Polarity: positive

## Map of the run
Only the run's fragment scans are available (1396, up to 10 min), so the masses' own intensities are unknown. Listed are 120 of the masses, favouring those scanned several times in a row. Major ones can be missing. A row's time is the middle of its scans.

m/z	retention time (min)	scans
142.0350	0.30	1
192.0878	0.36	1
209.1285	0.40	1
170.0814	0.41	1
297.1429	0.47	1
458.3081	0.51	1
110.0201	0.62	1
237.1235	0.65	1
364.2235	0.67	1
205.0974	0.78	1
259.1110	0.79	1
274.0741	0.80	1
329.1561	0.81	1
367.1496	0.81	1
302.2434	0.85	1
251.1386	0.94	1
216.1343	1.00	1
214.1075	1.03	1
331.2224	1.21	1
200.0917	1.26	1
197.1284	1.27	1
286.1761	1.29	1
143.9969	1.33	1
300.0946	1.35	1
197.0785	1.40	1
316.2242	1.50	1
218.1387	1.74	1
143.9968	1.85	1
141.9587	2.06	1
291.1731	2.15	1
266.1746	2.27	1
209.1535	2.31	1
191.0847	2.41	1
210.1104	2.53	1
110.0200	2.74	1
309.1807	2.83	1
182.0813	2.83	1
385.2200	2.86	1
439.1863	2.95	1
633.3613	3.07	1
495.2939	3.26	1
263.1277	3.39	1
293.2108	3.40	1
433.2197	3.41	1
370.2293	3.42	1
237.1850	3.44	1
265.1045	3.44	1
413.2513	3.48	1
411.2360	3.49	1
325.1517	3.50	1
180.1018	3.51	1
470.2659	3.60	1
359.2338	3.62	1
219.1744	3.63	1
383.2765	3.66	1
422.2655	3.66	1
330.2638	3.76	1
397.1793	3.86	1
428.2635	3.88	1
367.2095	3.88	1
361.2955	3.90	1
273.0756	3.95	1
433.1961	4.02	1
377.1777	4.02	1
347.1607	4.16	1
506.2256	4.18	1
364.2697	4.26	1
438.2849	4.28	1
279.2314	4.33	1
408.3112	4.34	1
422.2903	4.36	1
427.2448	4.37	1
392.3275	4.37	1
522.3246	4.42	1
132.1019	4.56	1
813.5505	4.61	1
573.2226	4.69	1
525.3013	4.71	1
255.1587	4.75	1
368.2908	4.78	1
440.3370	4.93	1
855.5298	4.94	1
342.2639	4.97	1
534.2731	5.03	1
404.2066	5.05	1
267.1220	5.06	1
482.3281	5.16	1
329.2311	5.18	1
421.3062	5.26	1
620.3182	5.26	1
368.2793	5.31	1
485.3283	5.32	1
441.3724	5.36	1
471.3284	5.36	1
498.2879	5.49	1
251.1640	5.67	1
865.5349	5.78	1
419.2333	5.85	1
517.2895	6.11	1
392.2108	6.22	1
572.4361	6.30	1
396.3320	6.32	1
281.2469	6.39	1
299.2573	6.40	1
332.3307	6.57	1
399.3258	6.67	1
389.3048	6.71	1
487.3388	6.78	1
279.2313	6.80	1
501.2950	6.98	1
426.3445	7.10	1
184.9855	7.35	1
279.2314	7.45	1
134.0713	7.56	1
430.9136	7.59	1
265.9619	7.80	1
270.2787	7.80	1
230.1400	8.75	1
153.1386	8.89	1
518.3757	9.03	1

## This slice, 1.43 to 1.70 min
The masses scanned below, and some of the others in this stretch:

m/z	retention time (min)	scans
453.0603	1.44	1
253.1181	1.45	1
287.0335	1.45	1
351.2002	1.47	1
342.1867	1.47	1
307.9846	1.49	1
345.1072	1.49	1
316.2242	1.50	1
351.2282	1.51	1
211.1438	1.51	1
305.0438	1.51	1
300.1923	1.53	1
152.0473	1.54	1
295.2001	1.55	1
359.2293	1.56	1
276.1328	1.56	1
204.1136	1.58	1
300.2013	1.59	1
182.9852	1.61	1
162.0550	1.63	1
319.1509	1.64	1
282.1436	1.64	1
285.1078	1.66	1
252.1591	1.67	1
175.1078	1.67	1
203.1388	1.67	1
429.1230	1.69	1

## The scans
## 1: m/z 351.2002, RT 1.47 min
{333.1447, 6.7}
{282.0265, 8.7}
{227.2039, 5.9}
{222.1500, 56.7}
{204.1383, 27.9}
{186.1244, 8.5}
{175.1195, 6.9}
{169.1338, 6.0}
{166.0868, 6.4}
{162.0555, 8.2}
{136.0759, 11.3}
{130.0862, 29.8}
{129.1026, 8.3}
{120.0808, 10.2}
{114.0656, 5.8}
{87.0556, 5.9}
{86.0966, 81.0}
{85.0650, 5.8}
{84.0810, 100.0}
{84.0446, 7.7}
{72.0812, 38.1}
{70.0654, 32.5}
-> Low-mass fragments fit 169.1338 C9H17N2O+, 136.0759 C8H10NO+, 129.1026 C6H13N2O+, 120.0808 C8H10N+, 114.0656 C4H8N3O+, 87.0556 C3H7N2O+, 86.0966 C5H12N+, 85.0650 C5H9O+, 84.0810 C5H10N+, 84.0446 C4H6NO+, 72.0812 C4H10N+, 70.0654 C4H8N+. Often a marker: 86.0966 (leucine or isoleucine immonium), 84.0810 (lysine or pipecolate immonium), 70.0654 (proline immonium); isomers are possible.

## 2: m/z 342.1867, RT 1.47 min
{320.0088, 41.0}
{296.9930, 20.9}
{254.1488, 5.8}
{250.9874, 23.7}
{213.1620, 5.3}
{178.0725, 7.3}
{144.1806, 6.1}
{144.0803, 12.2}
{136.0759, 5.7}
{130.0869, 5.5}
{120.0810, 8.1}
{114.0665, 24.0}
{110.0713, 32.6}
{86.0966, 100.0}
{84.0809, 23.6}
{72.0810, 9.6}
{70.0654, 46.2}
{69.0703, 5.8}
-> Low-mass fragments fit 144.0803 C10H10N+, 136.0759 C8H10NO+, 130.0869 C6H12NO2+, 120.0810 C8H10N+, 110.0713 C5H8N3+, 86.0966 C5H12N+, 84.0809 C5H10N+, 72.0810 C4H10N+, 70.0654 C4H8N+, 69.0703 C5H9+. Often a marker: 110.0713 (histidine immonium), 86.0966 (leucine or isoleucine immonium), 84.0809 (lysine or pipecolate immonium); isomers are possible.

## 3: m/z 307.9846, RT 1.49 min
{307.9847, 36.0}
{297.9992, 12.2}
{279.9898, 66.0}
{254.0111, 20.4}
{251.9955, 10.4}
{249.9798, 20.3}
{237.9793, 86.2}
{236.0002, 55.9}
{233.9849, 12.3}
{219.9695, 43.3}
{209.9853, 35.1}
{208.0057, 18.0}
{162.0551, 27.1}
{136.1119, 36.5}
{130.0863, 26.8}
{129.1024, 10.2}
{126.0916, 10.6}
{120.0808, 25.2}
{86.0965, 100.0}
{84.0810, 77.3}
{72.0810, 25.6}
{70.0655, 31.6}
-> Likely iron adduct ion: FeC11H10NO6+. A better scan would help confirm this. Confidence 0.84.

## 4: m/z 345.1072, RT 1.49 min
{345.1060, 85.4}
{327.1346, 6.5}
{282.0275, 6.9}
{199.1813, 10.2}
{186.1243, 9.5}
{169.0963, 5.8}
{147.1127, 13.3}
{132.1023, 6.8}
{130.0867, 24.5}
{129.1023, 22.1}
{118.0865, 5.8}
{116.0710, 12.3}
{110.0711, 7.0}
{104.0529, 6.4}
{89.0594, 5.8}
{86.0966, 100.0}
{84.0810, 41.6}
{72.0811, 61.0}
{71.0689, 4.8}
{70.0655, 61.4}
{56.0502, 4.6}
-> Low-mass fragments fit 147.1127 C6H15N2O2+, 132.1023 C6H14NO2+, 130.0867 C6H12NO2+, 129.1023 C6H13N2O+, 118.0865 C5H12NO2+, 116.0710 C5H10NO2+, 110.0711 C5H8N3+, 89.0594 C4H9O2+, 86.0966 C5H12N+, 84.0810 C5H10N+, 72.0811 C4H10N+, 70.0655 C4H8N+. Often a marker: 86.0966 (leucine or isoleucine immonium), 84.0810 (lysine or pipecolate immonium), 70.0655 (proline immonium); isomers are possible. Candidate ion formulas, none certain: C17H17N2O6+ 0.26.

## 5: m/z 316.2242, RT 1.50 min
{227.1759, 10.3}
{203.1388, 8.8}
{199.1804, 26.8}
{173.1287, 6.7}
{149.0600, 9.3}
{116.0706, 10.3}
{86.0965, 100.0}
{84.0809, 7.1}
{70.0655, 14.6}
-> Best ion formula, uncertain: C15H30N3O4+. A better scan would help confirm this. Confidence 0.70.
Annotated peaks: 70.0655: C4H8N+ | 84.0809: C5H10N+ | 86.0965: C5H12N+ | 116.0706: C5H10NO2+ | 149.0600: C9H9O2+ | 173.1287: C8H17N2O2+ | 199.1804: C11H23N2O+ | 203.1388: C9H19N2O3+ | 227.1759: C12H23N2O2+

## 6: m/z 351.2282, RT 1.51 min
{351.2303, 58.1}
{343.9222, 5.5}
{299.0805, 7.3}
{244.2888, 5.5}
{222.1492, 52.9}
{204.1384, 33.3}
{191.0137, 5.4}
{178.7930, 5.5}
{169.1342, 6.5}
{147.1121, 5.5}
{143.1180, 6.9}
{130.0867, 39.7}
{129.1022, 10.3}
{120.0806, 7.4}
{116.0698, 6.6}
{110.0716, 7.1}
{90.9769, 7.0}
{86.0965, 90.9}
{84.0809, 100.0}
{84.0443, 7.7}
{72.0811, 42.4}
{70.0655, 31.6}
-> C19H31N2O4+; most likely C19H30N2O4 as [M+H]+. No structure assigned. Confidence 0.74.
Annotated peaks: 70.0655: C4H8N+ | 72.0811: C4H10N+ | 84.0443: C4H6NO+ | 84.0809: C5H10N+ | 86.0965: C5H12N+ | 116.0698: C5H10NO2+ | 120.0806: C8H10N+ | 129.1022: C6H13N2O+ | 130.0867: C6H12NO2+ | 143.1180: C7H15N2O+ | 147.1121: C6H15N2O2+ | 169.1342: C9H17N2O+ | 204.1384: C13H18NO+ | 222.1492: C13H20NO2+ | 351.2303: C19H31N2O4+ (precursor)

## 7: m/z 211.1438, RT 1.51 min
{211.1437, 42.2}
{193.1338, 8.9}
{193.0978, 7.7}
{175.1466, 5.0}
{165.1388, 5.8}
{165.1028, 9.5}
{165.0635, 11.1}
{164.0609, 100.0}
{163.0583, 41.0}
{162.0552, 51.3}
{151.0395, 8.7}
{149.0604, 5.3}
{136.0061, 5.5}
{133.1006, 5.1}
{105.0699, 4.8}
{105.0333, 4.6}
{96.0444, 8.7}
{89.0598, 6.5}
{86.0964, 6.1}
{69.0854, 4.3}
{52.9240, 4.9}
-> Best ion formula, uncertain: C11H19N2O2+. Much of the strong signal is not assigned to this ion.

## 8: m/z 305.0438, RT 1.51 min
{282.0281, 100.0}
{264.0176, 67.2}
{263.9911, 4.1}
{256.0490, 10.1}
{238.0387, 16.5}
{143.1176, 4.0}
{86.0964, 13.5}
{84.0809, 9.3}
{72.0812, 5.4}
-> Low-mass fragments fit 86.0964 C5H12N+, 84.0809 C5H10N+, 72.0812 C4H10N+.

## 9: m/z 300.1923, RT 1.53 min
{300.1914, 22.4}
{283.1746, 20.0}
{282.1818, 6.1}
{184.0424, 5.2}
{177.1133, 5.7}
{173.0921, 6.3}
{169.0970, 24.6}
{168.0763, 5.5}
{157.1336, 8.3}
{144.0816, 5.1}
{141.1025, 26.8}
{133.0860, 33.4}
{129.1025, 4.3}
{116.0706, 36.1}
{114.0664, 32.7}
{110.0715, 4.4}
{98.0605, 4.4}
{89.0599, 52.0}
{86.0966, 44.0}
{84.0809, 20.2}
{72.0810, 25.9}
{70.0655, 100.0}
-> C14H26N3O4+; most likely C14H25N3O4 as [M+H]+. No structure assigned. Confidence 0.96. Likely class: Carboxylic acids and derivatives.
Candidates for C14H25N3O4 [M+H]+, with the chance of each: Ala-Ile-Pro, CCC(C)C(NC(=O)C(C)N)C(=O)N1CCCC1C(=O)O (0.20) | Ala-Leu-Pro, CC(C)CC(NC(=O)C(C)N)C(=O)N1CCCC1C(=O)O (0.07) | not listed (0.73)
Annotated peaks: 70.0655: C4H8N+ | 72.0810: C4H10N+ | 84.0809: C5H10N+ | 86.0966: C5H12N+ | 98.0605: C5H8NO+ | 110.0715: C5H8N3+ | 114.0664: C4H8N3O+ | 116.0706: C5H10NO2+ | 129.1025: C6H13N2O+ | 141.1025: C7H13N2O+ | 144.0816: C10H10N+ | 157.1336: C8H17N2O+ | 168.0763: C7H10N3O2+ | 169.0970: C8H13N2O2+ | 173.0921: C7H13N2O3+ | 282.1818: C14H24N3O3+ | 300.1914: C14H26N3O4+ (precursor)

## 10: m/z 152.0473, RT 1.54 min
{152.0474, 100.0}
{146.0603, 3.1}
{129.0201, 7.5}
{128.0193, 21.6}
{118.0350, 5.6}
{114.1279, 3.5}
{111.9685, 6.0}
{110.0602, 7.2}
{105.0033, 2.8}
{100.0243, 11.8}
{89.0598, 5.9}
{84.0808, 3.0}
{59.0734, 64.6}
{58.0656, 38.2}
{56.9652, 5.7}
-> Low-mass fragments fit 89.0598 C4H9O2+, 58.0656 C3H8N+.

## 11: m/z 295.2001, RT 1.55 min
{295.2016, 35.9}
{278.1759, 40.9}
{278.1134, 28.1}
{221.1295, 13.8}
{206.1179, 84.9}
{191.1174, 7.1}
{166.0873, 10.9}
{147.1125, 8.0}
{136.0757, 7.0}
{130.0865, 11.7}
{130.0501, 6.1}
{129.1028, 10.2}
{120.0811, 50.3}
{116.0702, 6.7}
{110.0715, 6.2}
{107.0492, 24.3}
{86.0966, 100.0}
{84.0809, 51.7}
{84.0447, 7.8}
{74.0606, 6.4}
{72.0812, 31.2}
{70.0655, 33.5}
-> Candidate ion formulas, none certain: C16H27N2O3+ 0.84. Top candidate: [M+H]+ of C16H26N2O3. Assuming C16H27N2O3+: fragments: 278.1759 C16H24NO3+, 221.1295 C12H17N2O2+, 206.1179 C12H16NO2+, 191.1174 C11H15N2O+, 166.0873 C9H12NO2+, 147.1125 C6H15N2O2+, 136.0757 C8H10NO+, 130.0865 C6H12NO2+, 130.0501 C5H8NO3+, 129.1028 C6H13N2O+, 120.0811 C8H10N+, 116.0702 C5H10NO2+, 107.0492 C7H7O+, 86.0966 C5H12N+, 84.0809 C5H10N+, 84.0447 C4H6NO+, 74.0606 C3H8NO+, 72.0812 C4H10N+, 70.0655 C4H8N+.

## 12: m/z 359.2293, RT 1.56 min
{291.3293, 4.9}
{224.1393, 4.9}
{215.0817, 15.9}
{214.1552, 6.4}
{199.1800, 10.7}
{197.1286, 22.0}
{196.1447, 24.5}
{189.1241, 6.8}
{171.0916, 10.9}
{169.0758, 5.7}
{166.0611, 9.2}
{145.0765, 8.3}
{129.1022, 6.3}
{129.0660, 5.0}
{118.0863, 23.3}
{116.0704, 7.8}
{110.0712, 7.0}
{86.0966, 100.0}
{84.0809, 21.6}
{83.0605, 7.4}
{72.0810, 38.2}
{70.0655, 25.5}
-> [M+H]+ of C16H30N4O5; a weak lead is Gln-Val-Leu, CC(C)CC(NC(=O)C(NC(=O)C(N)CCC(N)=O)C(C)C)C(=O)O or something close to it. A better scan would help confirm this. Confidence 0.51.
Candidates for C16H30N4O5 [M+H]+, with the chance of each: Gln-Val-Leu, CC(C)CC(NC(=O)C(NC(=O)C(N)CCC(N)=O)C(C)C)C(=O)O (0.16) | Gln-Val-Ile, CCC(C)C(NC(=O)C(NC(=O)C(N)CCC(N)=O)C(C)C)C(=O)O (0.09) | Gln-Leu-Val, CC(C)CC(NC(=O)C(N)CCC(N)=O)C(=O)NC(C(=O)O)C(C)C (0.05) | not listed (0.70)
Annotated peaks: 70.0655: C4H8N+ | 72.0810: C4H10N+ | 83.0605: C4H7N2+ | 84.0809: C5H10N+ | 86.0966: C5H12N+ | 110.0712: C5H8N3+ | 116.0704: C5H10NO2+ | 118.0863: C5H12NO2+ | 129.0660: C5H9N2O2+ | 129.1022: C6H13N2O+ | 145.0765: C9H9N2+ | 166.0611: C7H8N3O2+ | 169.0758: C11H9N2+ | 171.0916: C11H11N2+ | 189.1241: C8H17N2O3+ | 196.1447: C10H18N3O+ | 197.1286: C10H17N2O2+ | 199.1800: C11H23N2O+ | 214.1552: C10H20N3O2+ | 224.1393: C11H18N3O2+

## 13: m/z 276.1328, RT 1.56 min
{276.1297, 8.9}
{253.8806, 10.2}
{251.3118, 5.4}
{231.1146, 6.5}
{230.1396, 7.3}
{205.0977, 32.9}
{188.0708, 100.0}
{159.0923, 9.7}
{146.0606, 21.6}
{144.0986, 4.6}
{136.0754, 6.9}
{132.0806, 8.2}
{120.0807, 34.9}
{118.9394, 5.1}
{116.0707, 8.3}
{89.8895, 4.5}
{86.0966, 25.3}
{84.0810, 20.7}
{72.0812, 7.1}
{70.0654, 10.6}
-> [M+H]+ of C14H17N3O3; a weak lead is Alanyl-tryptophan, CC(N)C(=O)NC(Cc1c[nH]c2ccccc12)C(=O)O or something close to it. A better scan would help confirm this. Confidence 0.52.
Annotated peaks: 70.0654: C4H8N+ | 72.0812: C4H10N+ | 84.0810: C5H10N+ | 86.0966: C5H12N+ | 116.0707: C5H10NO2+ | 120.0807: C8H10N+ | 132.0806: C9H10N+ | 136.0754: C8H10NO+ | 146.0606: C9H8NO+ | 159.0923: C10H11N2+ | 188.0708: C11H10NO2+ | 205.0977: C11H13N2O2+

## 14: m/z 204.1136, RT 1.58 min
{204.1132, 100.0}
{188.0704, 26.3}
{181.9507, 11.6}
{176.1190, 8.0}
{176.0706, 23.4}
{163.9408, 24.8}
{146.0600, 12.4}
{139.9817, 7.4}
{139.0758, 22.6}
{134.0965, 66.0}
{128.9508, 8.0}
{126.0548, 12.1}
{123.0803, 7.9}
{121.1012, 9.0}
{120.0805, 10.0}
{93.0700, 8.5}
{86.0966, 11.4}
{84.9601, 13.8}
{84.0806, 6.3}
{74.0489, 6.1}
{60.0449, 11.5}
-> Neutral losses: CO to 176.1190. Low-mass fragments fit 134.0965 C9H12N+, 121.1012 C9H13+, 120.0805 C8H10N+, 93.0700 C7H9+, 86.0966 C5H12N+, 84.0806 C5H10N+, 60.0449 C2H6NO+. Often a marker: 120.0805 (phenylalanine immonium), 86.0966 (leucine or isoleucine immonium); isomers are possible.

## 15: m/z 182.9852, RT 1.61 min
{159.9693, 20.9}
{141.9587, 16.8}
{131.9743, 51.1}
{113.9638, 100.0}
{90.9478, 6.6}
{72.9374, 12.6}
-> Likely inorganic or metal-containing ion. Confidence 0.80.

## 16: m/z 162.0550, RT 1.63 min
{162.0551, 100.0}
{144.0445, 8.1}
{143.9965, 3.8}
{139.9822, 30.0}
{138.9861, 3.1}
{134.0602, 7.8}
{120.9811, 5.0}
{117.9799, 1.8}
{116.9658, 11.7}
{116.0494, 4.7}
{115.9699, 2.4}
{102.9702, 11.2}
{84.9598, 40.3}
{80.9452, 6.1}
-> Likely magnesium adduct ion: MgC3H12N3OS+. Confidence 0.56.

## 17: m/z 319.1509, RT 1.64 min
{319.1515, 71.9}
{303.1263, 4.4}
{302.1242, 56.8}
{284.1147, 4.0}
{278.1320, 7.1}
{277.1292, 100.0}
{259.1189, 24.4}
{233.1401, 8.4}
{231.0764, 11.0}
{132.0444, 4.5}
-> Best ion formula, uncertain: C14H19N6O3+. Confidence 0.77.
Annotated peaks: 132.0444: C8H6NO+ | 231.0764: C12H11N2O3+ | 233.1401: C12H17N4O+ | 259.1189: C13H15N4O2+ | 277.1292: C13H17N4O3+ | 284.1147: C14H14N5O2+ | 302.1242: C14H16N5O3+ | 319.1515: C14H19N6O3+ (precursor)

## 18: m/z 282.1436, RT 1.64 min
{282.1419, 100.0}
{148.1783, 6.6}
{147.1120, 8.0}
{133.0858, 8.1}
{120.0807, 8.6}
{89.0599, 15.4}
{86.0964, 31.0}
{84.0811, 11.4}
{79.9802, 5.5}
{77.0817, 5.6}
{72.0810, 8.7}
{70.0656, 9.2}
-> Low-mass fragments fit 120.0807 C8H10N+, 89.0599 C4H9O2+, 86.0964 C5H12N+, 84.0811 C5H10N+, 72.0810 C4H10N+, 70.0656 C4H8N+. Often a marker: 120.0807 (phenylalanine immonium), 89.0599 (polyethylene glycol unit), 86.0964 (leucine or isoleucine immonium); isomers are possible. Candidate ion formulas, none certain: C13H20N3O4+ 0.15.

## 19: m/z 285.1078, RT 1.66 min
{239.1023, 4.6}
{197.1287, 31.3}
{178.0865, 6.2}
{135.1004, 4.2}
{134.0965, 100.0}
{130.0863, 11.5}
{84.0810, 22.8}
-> Ion C12H17N2O6+; neutral C12H16N2O6, RDBE 6; structure open.
Annotated peaks: 84.0810: C5H10N+ | 130.0863: C6H12NO2+ | 134.0965: C9H12N+ | 178.0865: C10H12NO2+ | 197.1287: C10H17N2O2+ | 239.1023: C11H15N2O4+

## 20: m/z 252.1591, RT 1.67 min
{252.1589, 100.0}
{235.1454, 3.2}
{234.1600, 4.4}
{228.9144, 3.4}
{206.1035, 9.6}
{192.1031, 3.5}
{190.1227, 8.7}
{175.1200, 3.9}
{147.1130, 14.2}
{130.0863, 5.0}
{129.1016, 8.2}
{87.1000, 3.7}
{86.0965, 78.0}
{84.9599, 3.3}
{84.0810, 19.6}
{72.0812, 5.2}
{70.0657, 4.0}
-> Best ion formula, uncertain: C14H22NO3+. Confidence 0.73.
Annotated peaks: 70.0657: C4H8N+ | 72.0812: C4H10N+ | 84.0810: C5H10N+ | 86.0965: C5H12N+ | 130.0863: C6H12NO2+ | 190.1227: C12H16NO+ | 192.1031: C11H14NO2+ | 252.1589: C14H22NO3+ (precursor)

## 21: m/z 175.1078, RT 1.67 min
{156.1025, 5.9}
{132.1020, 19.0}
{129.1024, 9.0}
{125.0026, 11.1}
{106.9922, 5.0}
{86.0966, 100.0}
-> [M+H]+ of C7H14N2O3; a weak lead is 2-(carbamoylamino)-3-methylpentanoic acid, CCC(C)C(NC(N)=O)C(=O)O or something close to it. Confidence 0.51. Likely class: Carboxylic acids and derivatives.
Candidates for C7H14N2O3 [M+H]+, with the chance of each: 2-(carbamoylamino)-3-methylpentanoic acid, CCC(C)C(NC(N)=O)C(=O)O (0.40) | CC(C)CC(NC(N)=O)C(=O)O (0.04) | not listed (0.56)
Annotated peaks: 86.0966: C5H12N+ | 129.1024: C6H13N2O+ | 132.1020: C6H14NO2+

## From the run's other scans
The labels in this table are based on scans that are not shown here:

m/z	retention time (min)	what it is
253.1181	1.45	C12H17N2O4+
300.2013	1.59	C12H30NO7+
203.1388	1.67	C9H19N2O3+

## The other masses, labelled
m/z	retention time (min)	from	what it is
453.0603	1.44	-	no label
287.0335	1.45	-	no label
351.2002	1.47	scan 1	no label
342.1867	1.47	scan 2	no label
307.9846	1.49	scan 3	probably an iron adduct ion
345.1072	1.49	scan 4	no label
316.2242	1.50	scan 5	tentatively C15H30N3O4+
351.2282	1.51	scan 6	probably C19H30N2O4 [M+H]+
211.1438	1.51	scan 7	tentatively C11H19N2O2+ (the spectrum may be mixed)
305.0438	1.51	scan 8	no label
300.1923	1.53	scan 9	probably C14H25N3O4 [M+H]+
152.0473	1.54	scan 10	no label
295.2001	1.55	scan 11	no label
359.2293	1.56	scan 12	tentatively Gln-Val-Leu or an isomer, C16H30N4O5 [M+H]+
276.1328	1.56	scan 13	tentatively Alanyl-tryptophan or an isomer, C14H17N3O3 [M+H]+
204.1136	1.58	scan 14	no label
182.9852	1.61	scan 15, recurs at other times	probably an inorganic or metal-containing ion (perhaps background, or a peak's tail)
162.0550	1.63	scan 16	probably a magnesium adduct ion
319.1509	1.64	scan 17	tentatively C14H19N6O3+
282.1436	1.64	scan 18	no label
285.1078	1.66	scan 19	C12H17N2O6+
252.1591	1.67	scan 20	tentatively C14H22NO3+
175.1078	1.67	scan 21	tentatively 2-(carbamoylamino)-3-methylpentanoic acid or an isomer, C7H14N2O3 [M+H]+
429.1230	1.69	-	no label